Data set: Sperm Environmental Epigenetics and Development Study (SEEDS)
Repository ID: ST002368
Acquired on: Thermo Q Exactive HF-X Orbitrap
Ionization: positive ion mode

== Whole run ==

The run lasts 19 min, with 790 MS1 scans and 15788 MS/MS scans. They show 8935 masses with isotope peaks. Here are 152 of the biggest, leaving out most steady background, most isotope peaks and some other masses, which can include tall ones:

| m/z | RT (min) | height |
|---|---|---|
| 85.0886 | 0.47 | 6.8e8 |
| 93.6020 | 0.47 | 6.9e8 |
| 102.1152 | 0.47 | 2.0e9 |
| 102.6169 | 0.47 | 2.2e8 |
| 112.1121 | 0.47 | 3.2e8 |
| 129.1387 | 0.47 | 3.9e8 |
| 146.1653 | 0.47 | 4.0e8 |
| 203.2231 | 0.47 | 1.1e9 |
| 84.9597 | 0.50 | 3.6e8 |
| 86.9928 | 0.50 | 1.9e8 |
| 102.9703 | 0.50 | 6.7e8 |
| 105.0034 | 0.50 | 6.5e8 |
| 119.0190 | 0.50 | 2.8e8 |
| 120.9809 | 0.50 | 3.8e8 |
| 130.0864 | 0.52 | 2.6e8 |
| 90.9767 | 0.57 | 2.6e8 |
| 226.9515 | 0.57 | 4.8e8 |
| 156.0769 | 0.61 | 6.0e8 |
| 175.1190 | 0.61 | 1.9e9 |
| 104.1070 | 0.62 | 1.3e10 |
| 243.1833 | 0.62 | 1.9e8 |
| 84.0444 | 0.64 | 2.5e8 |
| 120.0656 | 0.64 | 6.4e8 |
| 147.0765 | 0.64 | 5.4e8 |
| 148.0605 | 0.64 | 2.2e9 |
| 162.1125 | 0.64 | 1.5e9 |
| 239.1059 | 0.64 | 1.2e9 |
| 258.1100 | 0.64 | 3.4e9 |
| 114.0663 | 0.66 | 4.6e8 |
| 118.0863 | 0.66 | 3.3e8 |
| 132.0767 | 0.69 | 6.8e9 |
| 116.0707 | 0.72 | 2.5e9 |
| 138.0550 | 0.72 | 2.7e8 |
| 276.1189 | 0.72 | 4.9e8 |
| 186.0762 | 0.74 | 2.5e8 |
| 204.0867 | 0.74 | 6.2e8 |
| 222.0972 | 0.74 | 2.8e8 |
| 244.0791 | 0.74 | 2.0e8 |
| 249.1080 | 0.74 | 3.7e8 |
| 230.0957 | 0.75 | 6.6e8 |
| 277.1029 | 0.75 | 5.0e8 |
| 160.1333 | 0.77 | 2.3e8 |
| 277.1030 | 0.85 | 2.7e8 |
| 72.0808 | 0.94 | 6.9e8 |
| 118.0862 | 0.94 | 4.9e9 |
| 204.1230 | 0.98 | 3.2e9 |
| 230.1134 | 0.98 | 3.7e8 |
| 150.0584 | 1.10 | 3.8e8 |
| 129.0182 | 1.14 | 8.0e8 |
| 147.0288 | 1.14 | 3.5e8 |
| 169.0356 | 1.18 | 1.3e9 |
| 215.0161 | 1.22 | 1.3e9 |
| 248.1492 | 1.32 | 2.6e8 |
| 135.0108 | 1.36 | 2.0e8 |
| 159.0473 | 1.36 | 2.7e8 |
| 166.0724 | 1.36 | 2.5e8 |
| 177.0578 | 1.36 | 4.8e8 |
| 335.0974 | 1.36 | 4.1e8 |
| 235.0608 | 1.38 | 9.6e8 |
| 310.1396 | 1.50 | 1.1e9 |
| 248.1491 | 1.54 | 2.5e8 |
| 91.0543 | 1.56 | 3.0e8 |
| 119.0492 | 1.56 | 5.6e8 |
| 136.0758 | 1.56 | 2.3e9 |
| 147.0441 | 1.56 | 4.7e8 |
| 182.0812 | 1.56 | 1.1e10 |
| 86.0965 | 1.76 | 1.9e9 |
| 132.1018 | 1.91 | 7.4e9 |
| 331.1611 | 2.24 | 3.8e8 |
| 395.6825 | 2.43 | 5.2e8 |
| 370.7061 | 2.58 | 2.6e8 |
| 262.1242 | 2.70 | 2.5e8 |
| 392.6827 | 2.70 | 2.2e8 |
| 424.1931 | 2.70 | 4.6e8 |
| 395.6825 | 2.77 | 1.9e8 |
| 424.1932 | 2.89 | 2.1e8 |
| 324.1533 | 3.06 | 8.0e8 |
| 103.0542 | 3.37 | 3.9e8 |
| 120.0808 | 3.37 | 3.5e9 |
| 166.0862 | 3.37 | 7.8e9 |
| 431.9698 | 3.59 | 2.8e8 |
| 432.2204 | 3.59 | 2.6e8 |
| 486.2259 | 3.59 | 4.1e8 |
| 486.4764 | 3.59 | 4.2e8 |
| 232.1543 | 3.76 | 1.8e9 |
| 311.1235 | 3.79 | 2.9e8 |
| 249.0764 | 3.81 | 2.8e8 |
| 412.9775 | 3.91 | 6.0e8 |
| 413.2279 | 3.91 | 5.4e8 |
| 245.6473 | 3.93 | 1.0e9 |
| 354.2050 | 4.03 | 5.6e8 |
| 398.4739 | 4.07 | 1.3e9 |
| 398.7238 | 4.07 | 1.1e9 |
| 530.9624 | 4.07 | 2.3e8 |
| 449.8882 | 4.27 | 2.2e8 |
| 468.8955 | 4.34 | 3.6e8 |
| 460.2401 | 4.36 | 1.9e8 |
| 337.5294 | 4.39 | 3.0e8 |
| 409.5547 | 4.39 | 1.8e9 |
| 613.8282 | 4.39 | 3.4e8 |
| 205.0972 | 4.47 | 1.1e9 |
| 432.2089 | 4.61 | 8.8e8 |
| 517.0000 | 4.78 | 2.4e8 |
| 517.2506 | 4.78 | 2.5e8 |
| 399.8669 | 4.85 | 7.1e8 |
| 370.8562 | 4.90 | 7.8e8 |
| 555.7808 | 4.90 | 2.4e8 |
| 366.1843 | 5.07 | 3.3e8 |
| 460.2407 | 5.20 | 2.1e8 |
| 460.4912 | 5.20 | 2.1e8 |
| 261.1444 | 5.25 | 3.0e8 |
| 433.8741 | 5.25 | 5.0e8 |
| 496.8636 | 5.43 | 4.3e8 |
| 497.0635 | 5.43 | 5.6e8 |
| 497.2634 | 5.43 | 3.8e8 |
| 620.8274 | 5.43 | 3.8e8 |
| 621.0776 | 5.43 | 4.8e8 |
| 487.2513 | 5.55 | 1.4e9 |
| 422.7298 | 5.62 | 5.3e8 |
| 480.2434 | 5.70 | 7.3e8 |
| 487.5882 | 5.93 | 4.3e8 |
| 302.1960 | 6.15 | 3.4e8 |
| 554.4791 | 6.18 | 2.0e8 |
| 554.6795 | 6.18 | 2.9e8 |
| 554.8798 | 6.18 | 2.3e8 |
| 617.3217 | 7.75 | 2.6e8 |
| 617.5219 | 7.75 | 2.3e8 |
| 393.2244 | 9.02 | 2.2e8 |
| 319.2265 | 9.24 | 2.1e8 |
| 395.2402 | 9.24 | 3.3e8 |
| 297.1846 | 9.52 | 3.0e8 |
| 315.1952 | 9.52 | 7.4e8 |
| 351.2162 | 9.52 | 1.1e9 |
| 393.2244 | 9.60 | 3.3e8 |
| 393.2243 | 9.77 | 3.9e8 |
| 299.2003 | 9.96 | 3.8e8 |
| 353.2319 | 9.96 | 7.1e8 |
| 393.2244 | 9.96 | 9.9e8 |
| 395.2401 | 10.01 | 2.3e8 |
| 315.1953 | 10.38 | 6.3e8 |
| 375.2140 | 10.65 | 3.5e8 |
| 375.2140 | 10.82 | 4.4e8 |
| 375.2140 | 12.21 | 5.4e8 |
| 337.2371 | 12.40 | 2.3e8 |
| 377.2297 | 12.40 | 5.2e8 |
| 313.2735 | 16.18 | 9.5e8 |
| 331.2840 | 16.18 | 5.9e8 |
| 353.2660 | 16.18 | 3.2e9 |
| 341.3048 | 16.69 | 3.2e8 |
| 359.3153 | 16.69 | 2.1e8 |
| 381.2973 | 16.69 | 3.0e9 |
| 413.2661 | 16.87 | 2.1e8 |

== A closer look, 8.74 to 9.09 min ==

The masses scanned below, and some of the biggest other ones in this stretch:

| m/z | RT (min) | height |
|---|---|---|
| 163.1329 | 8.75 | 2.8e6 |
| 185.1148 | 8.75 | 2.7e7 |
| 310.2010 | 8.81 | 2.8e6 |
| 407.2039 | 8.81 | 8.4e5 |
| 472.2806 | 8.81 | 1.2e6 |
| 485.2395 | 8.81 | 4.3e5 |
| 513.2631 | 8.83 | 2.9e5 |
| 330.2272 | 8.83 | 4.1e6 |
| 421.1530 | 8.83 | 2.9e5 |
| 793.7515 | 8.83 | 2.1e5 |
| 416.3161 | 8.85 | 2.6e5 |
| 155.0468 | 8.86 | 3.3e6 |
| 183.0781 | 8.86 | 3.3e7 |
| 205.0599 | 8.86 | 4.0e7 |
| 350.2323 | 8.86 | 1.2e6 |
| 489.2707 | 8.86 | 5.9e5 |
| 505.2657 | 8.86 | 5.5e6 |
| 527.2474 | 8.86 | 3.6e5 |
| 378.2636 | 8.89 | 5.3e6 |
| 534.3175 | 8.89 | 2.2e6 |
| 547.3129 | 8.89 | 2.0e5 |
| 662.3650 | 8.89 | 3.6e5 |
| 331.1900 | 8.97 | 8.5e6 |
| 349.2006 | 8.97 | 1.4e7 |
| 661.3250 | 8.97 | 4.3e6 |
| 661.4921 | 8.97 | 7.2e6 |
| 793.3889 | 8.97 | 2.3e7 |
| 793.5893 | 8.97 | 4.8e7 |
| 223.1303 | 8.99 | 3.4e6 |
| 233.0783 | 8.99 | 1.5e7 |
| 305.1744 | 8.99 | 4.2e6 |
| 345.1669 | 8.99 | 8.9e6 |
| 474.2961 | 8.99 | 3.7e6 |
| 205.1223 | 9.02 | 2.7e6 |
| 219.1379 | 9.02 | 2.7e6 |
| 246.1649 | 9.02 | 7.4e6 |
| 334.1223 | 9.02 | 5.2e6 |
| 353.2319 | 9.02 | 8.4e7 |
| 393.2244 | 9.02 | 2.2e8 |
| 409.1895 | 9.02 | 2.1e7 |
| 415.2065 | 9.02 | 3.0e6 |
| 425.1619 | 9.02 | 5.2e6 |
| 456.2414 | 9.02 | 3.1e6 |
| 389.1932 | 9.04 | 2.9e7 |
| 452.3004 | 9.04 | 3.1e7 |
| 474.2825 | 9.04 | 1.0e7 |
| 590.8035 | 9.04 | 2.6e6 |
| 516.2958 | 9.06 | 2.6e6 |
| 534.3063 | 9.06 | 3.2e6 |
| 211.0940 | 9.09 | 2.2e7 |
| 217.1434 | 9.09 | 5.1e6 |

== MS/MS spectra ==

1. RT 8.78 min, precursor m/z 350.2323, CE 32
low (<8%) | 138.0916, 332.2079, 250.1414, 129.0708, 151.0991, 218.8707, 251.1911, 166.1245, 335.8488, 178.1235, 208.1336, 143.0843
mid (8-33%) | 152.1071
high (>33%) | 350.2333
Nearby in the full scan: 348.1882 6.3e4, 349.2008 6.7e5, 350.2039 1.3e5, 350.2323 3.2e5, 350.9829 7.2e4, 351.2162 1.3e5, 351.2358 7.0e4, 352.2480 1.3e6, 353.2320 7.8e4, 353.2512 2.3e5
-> Composition C20H32NO4+; not identified further. (p = 0.99).
Annotated peaks:
- 129.0708: C10H9+
- 138.0916: C8H12NO+
- 151.0991: C9H13NO+•
- 152.1071: C9H14NO+ (loss of C11H18O3)
- 178.1235: C11H16NO+ (loss of C9H16O3)
- 208.1336: C12H18NO2+ (loss of C8H14O2)
- 350.2333: C20H32NO4+ precursor

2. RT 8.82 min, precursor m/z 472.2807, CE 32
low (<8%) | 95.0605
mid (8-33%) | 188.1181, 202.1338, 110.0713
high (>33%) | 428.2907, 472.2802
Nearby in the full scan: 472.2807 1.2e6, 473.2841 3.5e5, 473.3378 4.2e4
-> Tentative composition C26H38N3O5+. (p = 0.66).
Annotated peaks:
- 95.0605: C5H7N2+
- 110.0713: C5H8N3+
- 188.1181: C11H14N3+
- 202.1338: C12H16N3+
- 428.2907: C25H38N3O3+ (loss of CO2)
- 472.2802: C26H38N3O5+ precursor

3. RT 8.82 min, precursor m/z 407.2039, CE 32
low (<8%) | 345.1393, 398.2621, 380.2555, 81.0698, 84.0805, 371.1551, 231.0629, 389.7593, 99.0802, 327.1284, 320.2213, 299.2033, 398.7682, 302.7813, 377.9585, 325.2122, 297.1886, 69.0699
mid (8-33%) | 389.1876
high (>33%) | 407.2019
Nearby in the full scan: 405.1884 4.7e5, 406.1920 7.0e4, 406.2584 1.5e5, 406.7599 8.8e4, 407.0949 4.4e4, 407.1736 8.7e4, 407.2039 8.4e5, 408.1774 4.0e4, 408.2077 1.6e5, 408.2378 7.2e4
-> Tentative composition C20H32NaO7+. Another ion of the same compound would help confirm this.

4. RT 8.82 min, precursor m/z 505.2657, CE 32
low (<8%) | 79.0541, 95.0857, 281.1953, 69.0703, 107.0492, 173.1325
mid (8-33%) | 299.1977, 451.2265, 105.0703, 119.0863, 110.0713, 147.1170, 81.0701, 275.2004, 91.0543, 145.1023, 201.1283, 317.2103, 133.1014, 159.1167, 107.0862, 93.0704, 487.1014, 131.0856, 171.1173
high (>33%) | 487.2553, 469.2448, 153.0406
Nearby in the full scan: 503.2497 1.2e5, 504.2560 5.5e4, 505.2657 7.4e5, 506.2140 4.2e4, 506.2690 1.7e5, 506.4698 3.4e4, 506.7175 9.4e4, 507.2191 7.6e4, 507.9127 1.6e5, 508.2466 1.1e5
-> Ion C25H37N4O7+, likely [M+H]+ of C25H36N4O7; structure open. (p = 0.80).
Annotated peaks:
- 69.0703: C5H9+
- 79.0541: C6H7+
- 81.0701: C6H9+
- 91.0543: C7H7+
- 93.0704: C7H9+
- 95.0857: C7H11+
- 105.0703: C8H9+
- 107.0492: C7H7O+
- 107.0862: C8H11+
- 110.0713: C5H8N3+
- 119.0863: C9H11+
- 131.0856: C10H11+
- 133.1014: C10H13+
- 145.1023: C11H13+
- 147.1170: C11H15+
- 153.0406: C5H5N4O2+
- 159.1167: C12H15+
- 171.1173: C13H15+
- 173.1325: C13H17+
- 201.1283: C14H17O+
- 275.2004: C18H27O2+
- 281.1953: C13H29O6+
- 299.1977: C15H27N2O4+
- 469.2448: C25H33N4O5+ (loss of 2 H2O)
- 487.2553: C25H35N4O6+ (loss of H2O)

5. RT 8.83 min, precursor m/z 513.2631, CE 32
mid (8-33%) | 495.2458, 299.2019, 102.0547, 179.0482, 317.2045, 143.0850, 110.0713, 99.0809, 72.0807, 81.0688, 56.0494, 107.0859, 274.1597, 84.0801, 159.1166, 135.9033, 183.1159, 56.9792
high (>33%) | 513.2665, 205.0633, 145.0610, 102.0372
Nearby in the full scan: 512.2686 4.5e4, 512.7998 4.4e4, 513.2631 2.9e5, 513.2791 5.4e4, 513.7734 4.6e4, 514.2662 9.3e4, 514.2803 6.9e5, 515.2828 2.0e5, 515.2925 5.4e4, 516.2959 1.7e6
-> By mass alone: 159.1166 C12H15+, 145.0610 C5H9N2O3+, 110.0713 C5H8N3+, 107.0859 C8H11+, 102.0547 C4H8NO2+, 99.0809 C6H11O+, 72.0807 C4H10N+, 56.0494 C3H6N+. Often a marker: 110.0713 (histidine immonium); isomers are possible. No formula scored well. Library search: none.

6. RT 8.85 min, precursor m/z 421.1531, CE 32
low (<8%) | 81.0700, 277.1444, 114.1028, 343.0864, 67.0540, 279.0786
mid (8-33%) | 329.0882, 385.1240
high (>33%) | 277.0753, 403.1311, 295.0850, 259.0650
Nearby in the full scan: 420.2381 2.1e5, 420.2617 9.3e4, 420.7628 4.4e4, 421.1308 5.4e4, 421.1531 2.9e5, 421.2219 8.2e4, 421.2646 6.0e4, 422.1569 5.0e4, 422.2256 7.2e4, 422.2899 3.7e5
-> By mass alone: 114.1028 C5H12N3+, 81.0700 C6H9+. No formula scored well. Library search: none.

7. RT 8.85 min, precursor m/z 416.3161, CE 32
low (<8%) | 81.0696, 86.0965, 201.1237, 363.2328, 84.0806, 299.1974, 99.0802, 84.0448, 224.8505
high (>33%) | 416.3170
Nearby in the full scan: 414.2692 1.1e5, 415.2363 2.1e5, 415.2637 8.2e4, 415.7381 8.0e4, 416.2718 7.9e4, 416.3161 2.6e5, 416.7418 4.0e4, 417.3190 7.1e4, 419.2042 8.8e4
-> Tentative composition C26H42NO3+. (p = 0.89).
Annotated peaks:
- 81.0696: C6H9+
- 84.0448: C4H6NO+
- 84.0806: C5H10N+
- 86.0965: C5H12N+
- 99.0802: C6H11O+
- 416.3170: C26H42NO3+ precursor
Possible structures for C26H41NO3 [M+H]+ (probability):
- CC(C)CC1NCC2(CCC3(C)C(CCC4C5CCC(=O)C5(C)CCC43)C2)OC1=O, p=0.42
- CC(=O)OC1C(N2CCCCC2)CC2C3CCC4CCC(=O)CC4(C)C3CCC21C, p=0.09
- COC(=O)C1CCC2C3CCC4CC(=O)CCC4(C)C3C(NC3CCCC3)CC12C, p=0.08
- something else, p=0.41

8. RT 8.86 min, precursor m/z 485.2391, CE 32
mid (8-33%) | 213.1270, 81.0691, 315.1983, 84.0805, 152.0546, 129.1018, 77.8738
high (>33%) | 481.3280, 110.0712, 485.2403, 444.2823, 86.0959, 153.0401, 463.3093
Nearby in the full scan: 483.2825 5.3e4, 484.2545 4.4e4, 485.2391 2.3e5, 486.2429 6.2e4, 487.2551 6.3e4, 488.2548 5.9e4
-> Tentative composition C25H33N4O6+. Another ion of the same compound would help confirm this. (p = 0.71).
Annotated peaks:
- 81.0691: C6H9+
- 84.0805: C5H10N+
- 86.0959: C5H12N+
- 110.0712: C5H8N3+
- 129.1018: C6H13N2O+
- 152.0546: C4H10NO5+
- 213.1270: C15H17O+
- 315.1983: C23H25N+•
- 485.2403: C25H33N4O6+ precursor

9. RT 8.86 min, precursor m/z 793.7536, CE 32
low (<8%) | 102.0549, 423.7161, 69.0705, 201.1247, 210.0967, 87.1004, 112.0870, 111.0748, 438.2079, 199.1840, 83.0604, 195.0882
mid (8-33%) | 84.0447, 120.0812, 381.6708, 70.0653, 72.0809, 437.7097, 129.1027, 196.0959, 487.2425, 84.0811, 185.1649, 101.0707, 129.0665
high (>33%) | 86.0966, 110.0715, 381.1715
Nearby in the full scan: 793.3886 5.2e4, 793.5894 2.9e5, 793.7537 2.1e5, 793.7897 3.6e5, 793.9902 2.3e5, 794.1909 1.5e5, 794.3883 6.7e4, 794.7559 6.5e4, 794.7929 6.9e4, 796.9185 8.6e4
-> By mass alone: 129.1027 C6H13N2O+, 129.0665 C5H9N2O2+, 120.0812 C8H10N+, 112.0870 C5H10N3+, 110.0715 C5H8N3+, 102.0549 C4H8NO2+, 101.0707 C4H9N2O+, 86.0966 C5H12N+, 84.0811 C5H10N+, 84.0447 C4H6NO+, 83.0604 C4H7N2+, 72.0809 C4H10N+, 70.0653 C4H8N+, 69.0705 C5H9+. Often a marker: 120.0812 (phenylalanine immonium), 110.0715 (histidine immonium), 86.0966 (leucine or isoleucine immonium); isomers are possible. No formula scored well. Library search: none. The spectrum may be mixed.

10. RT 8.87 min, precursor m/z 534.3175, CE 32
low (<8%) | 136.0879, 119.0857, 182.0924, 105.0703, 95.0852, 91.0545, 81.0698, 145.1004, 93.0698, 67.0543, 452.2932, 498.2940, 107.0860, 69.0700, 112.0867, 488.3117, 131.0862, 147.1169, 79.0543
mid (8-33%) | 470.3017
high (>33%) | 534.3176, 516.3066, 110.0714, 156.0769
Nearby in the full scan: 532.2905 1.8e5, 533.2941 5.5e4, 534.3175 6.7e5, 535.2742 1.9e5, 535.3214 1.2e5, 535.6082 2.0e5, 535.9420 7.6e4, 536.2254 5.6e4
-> Mass differences fit H2O to 516.3066, CH2O2 + H2O to 470.3017. Ranked ion formulas (unconfirmed): C28H44N3O7+ 0.89. If right, neutral C28H43N3O7, [M+H]+. Assuming C28H44N3O7+: assigned product ions: 516.3066 C28H42N3O6+, 470.3017 C27H40N3O4+, 182.0924 C8H12N3O2+, 156.0769 C6H10N3O2+, 145.1004 C11H13+, 136.0879 C7H10N3+, 119.0857 C9H11+, 110.0714 C5H8N3+, 105.0703 C8H9+, 95.0852 C7H11+, 93.0698 C7H9+, 91.0545 C7H7+, 81.0698 C6H9+. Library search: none.

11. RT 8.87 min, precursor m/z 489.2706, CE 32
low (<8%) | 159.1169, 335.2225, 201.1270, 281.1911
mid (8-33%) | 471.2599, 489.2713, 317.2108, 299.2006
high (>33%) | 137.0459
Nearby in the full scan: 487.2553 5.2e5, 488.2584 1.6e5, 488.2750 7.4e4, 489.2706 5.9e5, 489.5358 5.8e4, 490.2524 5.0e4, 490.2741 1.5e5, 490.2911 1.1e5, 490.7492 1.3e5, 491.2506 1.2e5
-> Tentative composition C25H37N4O6+. (p = 0.69).
Annotated peaks:
- 137.0459: C5H5N4O+
- 159.1169: C12H15+
- 299.2006: C20H27O2+ (loss of C5H10N4O4)
- 317.2108: C20H29O3+ (loss of C5H8N4O3)
- 471.2599: C25H35N4O5+ (loss of H2O)
- 489.2713: C25H37N4O6+ precursor

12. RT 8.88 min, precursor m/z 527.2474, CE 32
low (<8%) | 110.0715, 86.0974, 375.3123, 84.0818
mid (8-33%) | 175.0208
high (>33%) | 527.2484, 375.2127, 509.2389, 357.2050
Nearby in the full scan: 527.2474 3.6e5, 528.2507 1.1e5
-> Elutes with scan 4, and together they fit one molecule, C25H36N4O7, as [M+H]+ there and [M+Na]+ here. The ion is then C25H36N4NaO7+.
Annotated peaks:
- 84.0818: C5H10N+
- 86.0974: C5H12N+
- 110.0715: C5H8N3+
- 175.0208: C4H8NaO6+
- 375.2127: C17H31N2O7+ (loss of C8H5N2Na)
- 509.2389: C25H34N4NaO6+ (loss of H2O)
- 527.2484: C25H36N4NaO7+ precursor

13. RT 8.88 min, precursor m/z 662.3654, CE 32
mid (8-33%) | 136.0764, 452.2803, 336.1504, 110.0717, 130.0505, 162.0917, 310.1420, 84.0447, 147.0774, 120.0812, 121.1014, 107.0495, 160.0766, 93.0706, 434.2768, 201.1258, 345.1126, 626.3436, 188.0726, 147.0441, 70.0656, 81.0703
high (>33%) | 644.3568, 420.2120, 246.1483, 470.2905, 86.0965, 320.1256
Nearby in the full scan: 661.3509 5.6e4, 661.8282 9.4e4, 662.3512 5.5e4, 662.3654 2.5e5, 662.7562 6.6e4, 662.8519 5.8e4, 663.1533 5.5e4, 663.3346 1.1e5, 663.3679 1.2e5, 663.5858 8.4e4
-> Mass differences fit H2O to 644.3568. By mass alone: 130.0505 C5H8NO3+, 121.1014 C9H13+, 120.0812 C8H10N+, 110.0717 C5H8N3+, 107.0495 C7H7O+, 86.0965 C5H12N+, 84.0447 C4H6NO+, 81.0703 C6H9+, 70.0656 C4H8N+. Often a marker: 110.0717 (histidine immonium), 86.0965 (leucine or isoleucine immonium), 84.0447 (glutamate or glutamine fragment); isomers are possible. No formula scored well. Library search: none. The spectrum may be mixed.

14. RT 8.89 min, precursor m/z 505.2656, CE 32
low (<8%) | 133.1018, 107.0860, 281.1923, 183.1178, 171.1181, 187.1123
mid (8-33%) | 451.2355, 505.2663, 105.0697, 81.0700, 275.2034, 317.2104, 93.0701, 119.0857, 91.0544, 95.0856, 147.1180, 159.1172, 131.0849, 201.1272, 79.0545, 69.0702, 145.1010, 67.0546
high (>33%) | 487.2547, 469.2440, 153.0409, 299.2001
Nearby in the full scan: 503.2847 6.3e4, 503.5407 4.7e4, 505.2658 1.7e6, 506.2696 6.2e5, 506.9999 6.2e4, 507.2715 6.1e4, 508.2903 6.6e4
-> Ion C25H37N4O7+, likely [M+H]+ of C25H36N4O7; structure open. (p = 0.80).
Annotated peaks:
- 67.0546: C5H7+
- 69.0702: C5H9+
- 79.0545: C6H7+
- 81.0700: C6H9+
- 91.0544: C7H7+
- 93.0701: C7H9+
- 95.0856: C7H11+
- 105.0697: C8H9+
- 107.0860: C8H11+
- 119.0857: C9H11+
- 131.0849: C10H11+
- 133.1018: C10H13+
- 145.1010: C11H13+
- 153.0409: C5H5N4O2+
- 159.1172: C12H15+
- 183.1178: C14H15+
- 187.1123: C13H15O+
- 201.1272: C14H17O+
- 299.2001: C20H27O2+
- 317.2104: C20H29O3+ (loss of C5H8N4O4)
- 451.2355: C25H31N4O4+ (loss of 3 H2O)
- 469.2440: C25H33N4O5+ (loss of 2 H2O)
- 487.2547: C25H35N4O6+ (loss of H2O)
- 505.2663: C25H37N4O7+ precursor

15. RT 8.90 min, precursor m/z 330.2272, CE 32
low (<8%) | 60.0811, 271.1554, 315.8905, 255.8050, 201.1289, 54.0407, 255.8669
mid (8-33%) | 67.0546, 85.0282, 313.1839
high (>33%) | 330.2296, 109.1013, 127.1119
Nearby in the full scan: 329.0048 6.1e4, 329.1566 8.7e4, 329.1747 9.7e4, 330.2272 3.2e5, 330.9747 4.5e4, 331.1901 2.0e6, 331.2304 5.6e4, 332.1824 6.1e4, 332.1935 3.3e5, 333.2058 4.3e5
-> Ion C17H32NO5+, likely [M+H]+ of C17H31NO5; structure open. (p = 0.88).
Annotated peaks:
- 60.0811: C3H10N+
- 67.0546: C5H7+
- 85.0282: C4H5O2+
- 109.1013: C8H13+
- 127.1119: C8H15O+
- 330.2296: C17H32NO5+ precursor

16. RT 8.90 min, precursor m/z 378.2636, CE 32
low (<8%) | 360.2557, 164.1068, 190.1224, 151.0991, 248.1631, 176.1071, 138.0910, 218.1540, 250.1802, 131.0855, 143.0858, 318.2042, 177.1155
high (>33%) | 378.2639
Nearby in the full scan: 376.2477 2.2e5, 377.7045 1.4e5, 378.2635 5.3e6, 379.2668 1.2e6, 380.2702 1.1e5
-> Composition C22H36NO4+; not identified further. (p = 0.99).
Annotated peaks:
- 131.0855: C10H11+
- 138.0910: C8H12NO+
- 143.0858: C11H11+
- 151.0991: C9H13NO+•
- 164.1068: C10H14NO+
- 176.1071: C11H14NO+
- 177.1155: C11H15NO+•
- 190.1224: C12H16NO+ (loss of C10H20O3)
- 218.1540: C14H20NO+ (loss of C8H16O3)
- 250.1802: C15H24NO2+ (loss of C7H12O2)
- 378.2639: C22H36NO4+ precursor

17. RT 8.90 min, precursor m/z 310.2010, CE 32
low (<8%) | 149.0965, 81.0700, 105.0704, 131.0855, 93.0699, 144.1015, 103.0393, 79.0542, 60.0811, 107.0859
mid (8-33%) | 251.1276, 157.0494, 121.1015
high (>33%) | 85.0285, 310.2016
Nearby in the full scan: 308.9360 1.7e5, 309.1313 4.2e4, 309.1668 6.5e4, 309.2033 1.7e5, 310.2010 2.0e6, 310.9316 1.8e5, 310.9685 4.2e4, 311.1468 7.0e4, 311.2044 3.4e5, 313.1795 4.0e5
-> Fragments are those of a acylcarnitine. Mass fits CAR 10:3, C17H27NO4, as [M+H]+.
Annotated peaks:
- 81.0700: C6H9+
- 85.0285: C4H5O2+
- 93.0699: C7H9+
- 105.0704: C8H9+
- 121.1015: C9H13+ (loss of C8H15NO4)
- 131.0855: C10H11+ (loss of C7H17NO4)
- 144.1015: C7H14NO2+ (loss of C10H14O2)
- 149.0965: C10H13O+ (loss of C7H15NO3)
- 157.0494: C7H9O4+ (loss of C10H19N)
- 251.1276: C14H19O4+ (loss of C3H9N)
- 310.2016: C17H28NO4+ precursor

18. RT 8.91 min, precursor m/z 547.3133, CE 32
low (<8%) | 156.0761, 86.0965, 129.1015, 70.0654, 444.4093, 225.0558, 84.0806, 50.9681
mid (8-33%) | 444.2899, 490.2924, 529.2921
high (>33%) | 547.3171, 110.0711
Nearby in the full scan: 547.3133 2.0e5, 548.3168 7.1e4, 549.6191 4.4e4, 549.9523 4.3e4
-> By mass alone: 110.0711 C5H8N3+, 86.0965 C5H12N+, 84.0806 C5H10N+, 70.0654 C4H8N+. Often a marker: 110.0711 (histidine immonium), 86.0965 (leucine or isoleucine immonium); isomers are possible. No formula scored well. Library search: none.

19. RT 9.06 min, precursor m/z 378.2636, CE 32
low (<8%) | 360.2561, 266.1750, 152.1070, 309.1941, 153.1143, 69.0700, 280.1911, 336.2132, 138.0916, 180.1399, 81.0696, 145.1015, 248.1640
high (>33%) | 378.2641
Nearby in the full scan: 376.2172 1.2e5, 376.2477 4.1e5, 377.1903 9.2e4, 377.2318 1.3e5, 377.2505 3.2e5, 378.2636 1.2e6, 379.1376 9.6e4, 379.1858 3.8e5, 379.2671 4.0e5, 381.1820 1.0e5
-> Composition C22H36NO4+; not identified further. (p = 0.99).
Annotated peaks:
- 69.0700: C5H9+
- 81.0696: C6H9+
- 138.0916: C8H12NO+
- 145.1015: C11H13+
- 152.1070: C9H14NO+
- 248.1640: C15H22NO2+ (loss of C7H14O2)
- 266.1750: C15H24NO3+ (loss of C7H12O)
- 280.1911: C16H26NO3+ (loss of C6H10O)
- 309.1941: C17H27NO4+•
- 378.2641: C22H36NO4+ precursor

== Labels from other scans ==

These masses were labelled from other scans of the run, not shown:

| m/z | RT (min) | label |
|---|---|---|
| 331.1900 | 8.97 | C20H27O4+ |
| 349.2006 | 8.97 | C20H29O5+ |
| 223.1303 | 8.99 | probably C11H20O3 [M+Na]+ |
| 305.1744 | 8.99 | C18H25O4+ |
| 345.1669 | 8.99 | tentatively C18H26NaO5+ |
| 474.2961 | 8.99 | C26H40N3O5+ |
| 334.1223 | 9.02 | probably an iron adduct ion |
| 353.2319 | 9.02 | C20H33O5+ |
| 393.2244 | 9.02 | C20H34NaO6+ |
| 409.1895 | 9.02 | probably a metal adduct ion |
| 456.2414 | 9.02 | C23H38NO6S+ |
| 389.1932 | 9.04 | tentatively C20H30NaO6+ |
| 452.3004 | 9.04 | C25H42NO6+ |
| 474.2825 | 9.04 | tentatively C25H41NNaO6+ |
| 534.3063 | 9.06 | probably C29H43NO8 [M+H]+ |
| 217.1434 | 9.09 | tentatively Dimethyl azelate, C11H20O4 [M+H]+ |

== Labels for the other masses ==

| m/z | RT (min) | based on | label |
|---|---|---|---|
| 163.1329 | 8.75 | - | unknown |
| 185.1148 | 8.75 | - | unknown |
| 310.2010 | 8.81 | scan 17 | CAR 10:3, C17H27NO4 [M+H]+ |
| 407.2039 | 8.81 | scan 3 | tentatively C20H32NaO7+ |
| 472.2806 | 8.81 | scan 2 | tentatively C26H38N3O5+ |
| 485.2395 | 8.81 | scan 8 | tentatively C25H33N4O6+ |
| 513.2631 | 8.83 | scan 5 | unknown |
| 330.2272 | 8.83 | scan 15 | probably C17H31NO5 [M+H]+ |
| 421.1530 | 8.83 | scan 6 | unknown |
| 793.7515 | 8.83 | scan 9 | unknown |
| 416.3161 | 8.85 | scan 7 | tentatively C26H42NO3+ |
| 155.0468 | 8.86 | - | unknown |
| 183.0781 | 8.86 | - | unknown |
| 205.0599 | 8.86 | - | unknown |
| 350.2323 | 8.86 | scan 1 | C20H32NO4+ |
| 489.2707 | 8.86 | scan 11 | tentatively C25H37N4O6+ |
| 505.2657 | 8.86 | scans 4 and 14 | probably C25H36N4O7 [M+H]+ |
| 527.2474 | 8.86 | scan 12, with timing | probably [M+Na]+ of the molecule that gives 505.2657 (C25H36N4O7) |
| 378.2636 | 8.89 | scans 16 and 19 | C22H36NO4+ |
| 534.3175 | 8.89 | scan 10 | unknown |
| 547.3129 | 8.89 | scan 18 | unknown |
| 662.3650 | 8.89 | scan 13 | unknown |
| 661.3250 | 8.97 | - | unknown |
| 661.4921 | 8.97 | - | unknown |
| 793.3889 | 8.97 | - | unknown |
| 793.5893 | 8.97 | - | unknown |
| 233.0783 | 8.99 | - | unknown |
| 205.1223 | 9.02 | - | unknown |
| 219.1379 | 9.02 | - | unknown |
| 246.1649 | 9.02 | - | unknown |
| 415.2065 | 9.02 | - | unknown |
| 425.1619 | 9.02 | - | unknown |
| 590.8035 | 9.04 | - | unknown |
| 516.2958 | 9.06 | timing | probably [M+H-H2O]+ of the molecule that gives 534.3063 (C29H43NO8) |
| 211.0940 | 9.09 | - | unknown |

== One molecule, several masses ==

- At 8.86 min, 2 masses probably come from one molecule, C25H36N4O7: 505.2657 [M+H]+ and 527.2474 [M+Na]+.
- At 9.06 min, 2 masses probably come from one molecule, C29H43NO8: 534.3063 [M+H]+ and 516.2958 [M+H-H2O]+.